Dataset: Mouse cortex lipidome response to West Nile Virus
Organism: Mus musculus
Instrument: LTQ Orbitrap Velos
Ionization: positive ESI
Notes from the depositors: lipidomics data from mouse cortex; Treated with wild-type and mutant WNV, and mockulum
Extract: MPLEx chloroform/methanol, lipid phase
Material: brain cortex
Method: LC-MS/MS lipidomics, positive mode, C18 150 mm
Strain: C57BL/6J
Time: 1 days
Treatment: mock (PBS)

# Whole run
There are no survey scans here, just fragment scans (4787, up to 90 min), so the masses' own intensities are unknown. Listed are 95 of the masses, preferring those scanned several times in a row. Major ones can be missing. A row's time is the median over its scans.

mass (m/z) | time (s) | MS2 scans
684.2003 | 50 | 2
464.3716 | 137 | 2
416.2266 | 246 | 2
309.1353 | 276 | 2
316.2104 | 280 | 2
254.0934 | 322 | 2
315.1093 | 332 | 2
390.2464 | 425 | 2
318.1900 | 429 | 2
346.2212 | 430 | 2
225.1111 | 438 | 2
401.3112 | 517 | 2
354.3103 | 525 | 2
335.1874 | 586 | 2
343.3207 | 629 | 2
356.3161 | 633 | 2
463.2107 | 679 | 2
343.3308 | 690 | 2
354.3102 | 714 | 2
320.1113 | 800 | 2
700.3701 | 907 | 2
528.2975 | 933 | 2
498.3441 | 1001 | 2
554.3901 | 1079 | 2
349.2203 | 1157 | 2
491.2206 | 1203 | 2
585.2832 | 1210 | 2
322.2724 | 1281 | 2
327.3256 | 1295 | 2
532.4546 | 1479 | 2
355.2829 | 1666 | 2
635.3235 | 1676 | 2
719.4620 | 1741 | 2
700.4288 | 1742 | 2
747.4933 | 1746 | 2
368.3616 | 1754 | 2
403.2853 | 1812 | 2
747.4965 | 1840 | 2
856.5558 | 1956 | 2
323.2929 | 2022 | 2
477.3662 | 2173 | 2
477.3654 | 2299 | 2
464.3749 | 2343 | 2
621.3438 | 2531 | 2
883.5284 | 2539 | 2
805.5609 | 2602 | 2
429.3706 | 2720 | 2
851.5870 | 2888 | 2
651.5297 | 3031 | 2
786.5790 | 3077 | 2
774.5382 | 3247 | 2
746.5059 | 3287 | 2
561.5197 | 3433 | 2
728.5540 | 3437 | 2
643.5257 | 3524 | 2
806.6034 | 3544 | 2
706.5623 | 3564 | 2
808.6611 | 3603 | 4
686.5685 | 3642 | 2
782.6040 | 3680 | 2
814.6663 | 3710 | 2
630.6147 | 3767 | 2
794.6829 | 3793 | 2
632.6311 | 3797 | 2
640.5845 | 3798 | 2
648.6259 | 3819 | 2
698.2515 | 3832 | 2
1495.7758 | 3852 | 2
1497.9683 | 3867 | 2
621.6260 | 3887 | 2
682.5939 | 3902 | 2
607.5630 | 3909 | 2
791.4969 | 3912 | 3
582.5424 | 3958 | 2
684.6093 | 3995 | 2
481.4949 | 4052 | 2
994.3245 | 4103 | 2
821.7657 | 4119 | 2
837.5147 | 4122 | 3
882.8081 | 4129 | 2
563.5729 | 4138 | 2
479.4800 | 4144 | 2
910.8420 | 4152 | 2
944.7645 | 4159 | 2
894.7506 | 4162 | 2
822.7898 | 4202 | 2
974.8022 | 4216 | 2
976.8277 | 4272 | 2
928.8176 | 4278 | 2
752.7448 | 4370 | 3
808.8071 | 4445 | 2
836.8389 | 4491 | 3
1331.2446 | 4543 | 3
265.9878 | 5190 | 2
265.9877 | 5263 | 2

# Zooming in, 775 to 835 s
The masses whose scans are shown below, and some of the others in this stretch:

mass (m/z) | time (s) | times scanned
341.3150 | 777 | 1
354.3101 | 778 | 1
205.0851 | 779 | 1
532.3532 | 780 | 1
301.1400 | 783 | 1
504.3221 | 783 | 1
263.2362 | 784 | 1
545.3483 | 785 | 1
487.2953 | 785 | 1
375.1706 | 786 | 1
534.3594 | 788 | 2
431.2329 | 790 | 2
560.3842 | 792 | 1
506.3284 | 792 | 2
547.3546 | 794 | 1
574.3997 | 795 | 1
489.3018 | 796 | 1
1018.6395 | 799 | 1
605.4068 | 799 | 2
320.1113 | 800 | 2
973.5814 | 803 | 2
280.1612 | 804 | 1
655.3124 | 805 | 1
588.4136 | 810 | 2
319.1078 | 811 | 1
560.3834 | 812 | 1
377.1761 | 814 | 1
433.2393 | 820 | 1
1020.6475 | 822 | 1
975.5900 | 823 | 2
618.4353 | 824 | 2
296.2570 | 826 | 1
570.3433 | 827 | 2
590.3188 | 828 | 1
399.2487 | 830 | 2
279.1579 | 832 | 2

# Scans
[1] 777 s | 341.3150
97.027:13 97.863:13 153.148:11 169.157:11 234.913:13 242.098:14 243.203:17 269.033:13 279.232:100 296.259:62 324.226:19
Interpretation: Tentative composition C20H41N2O2+. This scan alone may not settle the call.

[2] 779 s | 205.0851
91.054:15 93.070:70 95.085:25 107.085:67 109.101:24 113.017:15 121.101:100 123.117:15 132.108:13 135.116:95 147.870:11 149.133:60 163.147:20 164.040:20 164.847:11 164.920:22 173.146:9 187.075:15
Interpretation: Ion formula C12H13O3+; adduct and structure open.

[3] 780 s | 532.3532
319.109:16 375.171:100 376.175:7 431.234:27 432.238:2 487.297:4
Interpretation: Candidate ion formulas, none certain: C31H51NO4P+ 0.86; C30H50N3O3S+ 0.08. If right, neutral C31H50NO4P, [M+H]+. Assuming C31H51NO4P+: peaks explained: 431.234 C25H36O4P+, 375.171 C21H28O4P+, 319.109 C17H20O4P+.

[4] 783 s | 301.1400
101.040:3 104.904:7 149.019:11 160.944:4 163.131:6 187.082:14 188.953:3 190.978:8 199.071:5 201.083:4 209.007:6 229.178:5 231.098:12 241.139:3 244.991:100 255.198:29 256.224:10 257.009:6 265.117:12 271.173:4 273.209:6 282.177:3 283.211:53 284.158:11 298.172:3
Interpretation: Tentative composition C16H22NaO4+. This scan alone may not settle the call.

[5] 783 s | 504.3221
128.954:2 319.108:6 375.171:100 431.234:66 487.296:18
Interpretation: Tentative composition C29H47NO4P+. Estimated probability 0.59.
Ranked candidates for C29H43O4P [M+NH4]+: CC(C)(C)c1cc2c(c(C(C)(C)C)c1)OP(=O)(O)Oc1c(cc(C(C)(C)C)cc1C(C)(C)C)C2 (47%) | none of these (53%)
Fragment ions: 487.296 C29H44O4P+ (NH3 lost) | 431.234 C25H36O4P+ (C4H11N lost) | 375.171 C21H28O4P+ | 319.108 C17H20O4P+

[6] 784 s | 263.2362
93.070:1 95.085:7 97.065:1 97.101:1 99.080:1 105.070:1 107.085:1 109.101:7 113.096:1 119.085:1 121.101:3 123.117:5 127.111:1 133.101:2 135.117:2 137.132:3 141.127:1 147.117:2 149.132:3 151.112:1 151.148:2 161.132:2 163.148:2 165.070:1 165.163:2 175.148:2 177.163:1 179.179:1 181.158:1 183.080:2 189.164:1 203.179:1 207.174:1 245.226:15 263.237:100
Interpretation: Likely the lipid FA 18:2 (C18H32O2, [M+H-H2O]+). Estimated probability 0.71.
Fragment ions: 263.237 C18H31O+ precursor | 245.226 C18H29+ (H2O lost) | 207.174 C14H23O+ (C4H8 lost) | 189.164 C14H21+ (C4H10O lost) | 179.179 C13H23+ (C5H8O lost) | 177.163 C13H21+ (C5H10O lost) | 175.148 C13H19+ (C5H12O lost) | 165.163 C12H21+ (C6H10O lost) | 163.148 C12H19+ | 161.132 C12H17+ | 151.148 C11H19+ | 149.132 C11H17+ | 147.117 C11H15+ | 137.132 C10H17+ | 135.117 C10H15+ | 133.101 C10H13+ | 127.111 C8H15O+ | 123.117 C9H15+ | 121.101 C9H13+ | 119.085 C9H11+ | 113.096 C7H13O+ | 109.101 C8H13+ | 107.085 C8H11+ | 105.070 C8H9+ | 97.101 C7H13+ | 95.085 C7H11+ | 93.070 C7H9+

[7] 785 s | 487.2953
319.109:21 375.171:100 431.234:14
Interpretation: [M+H]+ of C29H43O4P; best candidate, uncertain: CC(C)(C)c1cc2c(c(C(C)(C)C)c1)OP(=O)(O)Oc1c(cc(C(C)(C)C)cc1C(C)(C)C)C2. Estimated probability 0.54. Likely class: Organic phosphoric acids and derivatives.
Ranked candidates for C29H43O4P [M+H]+: CC(C)(C)c1cc2c(c(C(C)(C)C)c1)OP(=O)(O)Oc1c(cc(C(C)(C)C)cc1C(C)(C)C)C2 (54%) | CC(C)(C)c1ccc2c(C(C)(C)C)c1Cc1c(C(C)(C)C)ccc(c1C(C)(C)C)OP(=O)(O)O2 (4%) | COP1(=O)Oc2c(cc(C(C)(C)C)cc2C(C)(C)C)-c2cc(C(C)(C)C)cc(C(C)(C)C)c2O1 (4%) | CC(C)(C)c1cc2c(c(C(C)(C)C)c1)Cc1c(cc(C(C)(C)C)cc1C(C)(C)C)OP(=O)(O)O2 (4%) | none of these (34%)
Fragment ions: 431.234 C25H36O4P+ (C4H8 lost) | 375.171 C21H28O4P+ | 319.109 C17H20O4P+

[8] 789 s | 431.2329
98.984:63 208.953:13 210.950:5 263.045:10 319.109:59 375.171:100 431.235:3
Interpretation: Losses from the precursor: C4H8 to 375.171. Candidate ion formulas, none certain: C25H36O4P+ 0.37.

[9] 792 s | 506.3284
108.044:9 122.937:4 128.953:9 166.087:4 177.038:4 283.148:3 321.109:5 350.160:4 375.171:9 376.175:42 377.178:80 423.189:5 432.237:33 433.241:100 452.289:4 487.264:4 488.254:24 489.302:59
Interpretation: Losses from the precursor: NH3 to 489.302. Fragments with one fitting formula: 108.044 C6H6NO+.

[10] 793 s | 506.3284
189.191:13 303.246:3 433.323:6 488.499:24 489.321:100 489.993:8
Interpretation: Tentative composition C29H47NO4P+. The selected precursor is its M+2 isotope peak.

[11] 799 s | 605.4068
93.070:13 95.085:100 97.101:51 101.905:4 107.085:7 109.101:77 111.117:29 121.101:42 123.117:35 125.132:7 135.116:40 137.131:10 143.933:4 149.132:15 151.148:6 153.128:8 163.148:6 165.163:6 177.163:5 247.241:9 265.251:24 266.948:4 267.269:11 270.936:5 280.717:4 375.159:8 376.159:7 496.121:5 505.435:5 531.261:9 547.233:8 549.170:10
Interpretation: Fragments with one fitting formula: 165.163 C12H21+, 163.148 C12H19+, 153.128 C10H17O+, 151.148 C11H19+, 149.132 C11H17+, 135.116 C10H15+, 125.132 C9H17+, 123.117 C9H15+, 121.101 C9H13+, 111.117 C8H15+, 109.101 C8H13+, 107.085 C8H11+, 97.101 C7H13+, 95.085 C7H11+, 93.070 C7H9+. Candidate ion formulas, none certain: C32H61O8S+ 0.08.

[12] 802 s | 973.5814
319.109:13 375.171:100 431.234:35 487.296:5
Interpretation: Tentative composition C58H87O8P2+. Estimated probability 0.83.
Fragment ions: 375.171 C21H28O4P+ | 319.109 C17H20O4P+

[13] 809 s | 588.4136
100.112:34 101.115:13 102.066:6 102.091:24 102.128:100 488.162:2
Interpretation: Fragments with one fitting formula: 102.128 C6H16N+, 102.091 C5H12NO+, 100.112 C6H14N+. Candidate ion formulas, none certain: C37H54N3O3+ 0.14.

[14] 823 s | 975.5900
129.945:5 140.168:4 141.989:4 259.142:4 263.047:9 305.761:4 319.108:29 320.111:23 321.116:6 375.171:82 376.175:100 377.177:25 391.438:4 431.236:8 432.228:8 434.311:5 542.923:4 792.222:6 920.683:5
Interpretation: Tentative composition C58H87O8P2+. The selected precursor is its M+2 isotope peak. Estimated probability 0.74.

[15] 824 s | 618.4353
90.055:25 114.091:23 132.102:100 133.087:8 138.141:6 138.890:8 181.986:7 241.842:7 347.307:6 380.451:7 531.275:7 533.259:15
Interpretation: Fragments with one fitting formula: 114.091 C6H12NO+, 90.055 C3H8NO2+.

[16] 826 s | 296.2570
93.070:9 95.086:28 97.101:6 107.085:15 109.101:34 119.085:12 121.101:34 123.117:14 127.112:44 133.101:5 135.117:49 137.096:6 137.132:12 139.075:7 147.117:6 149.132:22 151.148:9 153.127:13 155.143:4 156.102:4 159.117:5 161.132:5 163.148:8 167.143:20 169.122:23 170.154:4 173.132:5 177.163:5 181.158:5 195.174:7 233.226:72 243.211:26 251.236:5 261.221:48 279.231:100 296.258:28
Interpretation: Ion formula C18H34NO2+; adduct and structure open. Estimated probability 1.00.
Fragment ions: 296.258 C18H34NO2+ precursor | 279.231 C18H31O2+ (NH3 lost) | 261.221 C18H29O+ (H2O + NH3 lost) | 251.236 C17H31O+ (CH3NO lost) | 243.211 C18H27+ (2 H2O + NH3 lost) | 233.226 C17H29+ (CH5NO2 lost) | 195.174 C13H23O+ | 181.158 C12H21O+ | 177.163 C13H21+ | 169.122 C10H17O2+ | 167.143 C11H19O+ | 163.148 C12H19+ | 161.132 C12H17+ | 159.117 C12H15+ | 155.143 C10H19O+ | 153.127 C10H17O+ | 151.148 C11H19+ | 149.132 C11H17+ | 147.117 C11H15+ | 139.075 C8H11O2+ | 137.132 C10H17+ | 137.096 C9H13O+ | 135.117 C10H15+ | 133.101 C10H13+ | 127.112 C8H15O+ | 123.117 C9H15+ | 121.101 C9H13+ | 119.085 C9H11+ | 109.101 C8H13+ | 107.085 C8H11+ | 97.101 C7H13+ | 95.086 C7H11+ | 93.070 C7H9+

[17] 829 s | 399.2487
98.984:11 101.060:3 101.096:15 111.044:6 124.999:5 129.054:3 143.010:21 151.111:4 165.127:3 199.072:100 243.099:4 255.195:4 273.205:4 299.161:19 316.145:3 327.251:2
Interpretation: Level 3: C18H39O7P | [M+H]+ | Tri(butoxyethyl)phosphate or isomer | CCCCOCCOP(=O)(OCCOCCCC)OCCOCCCC. Class: Organic acids and derivatives / Organic phosphoric acids and derivatives.
Fragment ions: 299.161 C12H28O6P+ | 243.099 C8H20O6P+ | 199.072 C6H16O5P+ | 143.010 C2H8O5P+ | 124.999 C2H6O4P+ | 101.096 C6H13O+ | 98.984 H4O4P+

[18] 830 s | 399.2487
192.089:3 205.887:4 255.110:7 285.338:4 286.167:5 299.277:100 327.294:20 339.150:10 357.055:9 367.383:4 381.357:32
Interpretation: Ion formula C18H40O7P+; adduct and structure open. This scan alone may not settle the call.

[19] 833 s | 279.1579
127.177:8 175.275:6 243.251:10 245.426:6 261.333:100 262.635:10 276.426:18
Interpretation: Ion formula C16H23O4+; adduct and structure open. This scan alone may not settle the call. Much of the strong signal is not assigned to this ion.

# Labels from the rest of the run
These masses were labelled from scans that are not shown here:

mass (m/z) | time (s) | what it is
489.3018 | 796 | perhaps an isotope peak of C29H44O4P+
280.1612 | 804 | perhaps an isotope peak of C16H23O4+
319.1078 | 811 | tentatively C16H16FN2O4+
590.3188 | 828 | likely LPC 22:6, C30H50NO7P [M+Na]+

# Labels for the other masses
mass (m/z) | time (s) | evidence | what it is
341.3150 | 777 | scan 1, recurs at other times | tentatively C20H41N2O2+ (perhaps background, or a peak's tail)
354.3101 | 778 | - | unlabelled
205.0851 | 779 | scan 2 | probably C12H13O3+
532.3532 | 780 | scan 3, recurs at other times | unlabelled (perhaps background, or a peak's tail)
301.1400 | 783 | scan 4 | tentatively C16H22NaO4+
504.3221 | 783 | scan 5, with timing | probably [M+NH4]+ of the molecule that gives 487.2953 (C29H43O4P), usually a lab contaminant
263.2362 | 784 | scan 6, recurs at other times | likely FA 18:2, C18H32O2 [M+H-H2O]+ (perhaps background, or a peak's tail)
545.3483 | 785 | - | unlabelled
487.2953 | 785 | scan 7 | tentatively CC(C)(C)c1cc2c(c(C(C)(C)C)c1)OP(=O)(O)Oc1c(cc(C(C)(C)C)cc1C(C)(C)C)C2, C29H43O4P [M+H]+, usually a lab contaminant
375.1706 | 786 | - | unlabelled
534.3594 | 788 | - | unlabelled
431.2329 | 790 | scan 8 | unlabelled
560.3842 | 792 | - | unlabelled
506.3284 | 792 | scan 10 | perhaps an isotope peak of C29H47NO4P+
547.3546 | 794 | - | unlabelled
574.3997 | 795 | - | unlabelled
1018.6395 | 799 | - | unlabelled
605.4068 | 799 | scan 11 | unlabelled
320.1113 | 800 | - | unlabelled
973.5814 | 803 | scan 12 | tentatively C58H87O8P2+
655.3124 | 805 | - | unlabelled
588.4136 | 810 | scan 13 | unlabelled
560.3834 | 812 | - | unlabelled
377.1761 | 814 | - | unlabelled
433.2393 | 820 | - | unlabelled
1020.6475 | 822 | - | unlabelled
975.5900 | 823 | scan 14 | perhaps an isotope peak of C58H87O8P2+
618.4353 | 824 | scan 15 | unlabelled
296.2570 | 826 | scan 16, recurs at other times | C18H34NO2+ (perhaps background, or a peak's tail)
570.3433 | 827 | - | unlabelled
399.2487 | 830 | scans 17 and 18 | tentatively Tri(butoxyethyl)phosphate or an isomer, C18H39O7P [M+H]+, usually a lab contaminant
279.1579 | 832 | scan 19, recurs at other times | probably C16H23O4+ (the spectrum may be mixed) (perhaps background, or a peak's tail)

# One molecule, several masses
- At 785 s, 2 masses probably come from one molecule, tentatively CC(C)(C)c1cc2c(c(C(C)(C)C)c1)OP(=O)(O)Oc1c(cc(C(C)(C)C)cc1C(C)(C)C)C2 (C29H43O4P), usually a lab contaminant: 487.2953 [M+H]+ and 504.3221 [M+NH4]+.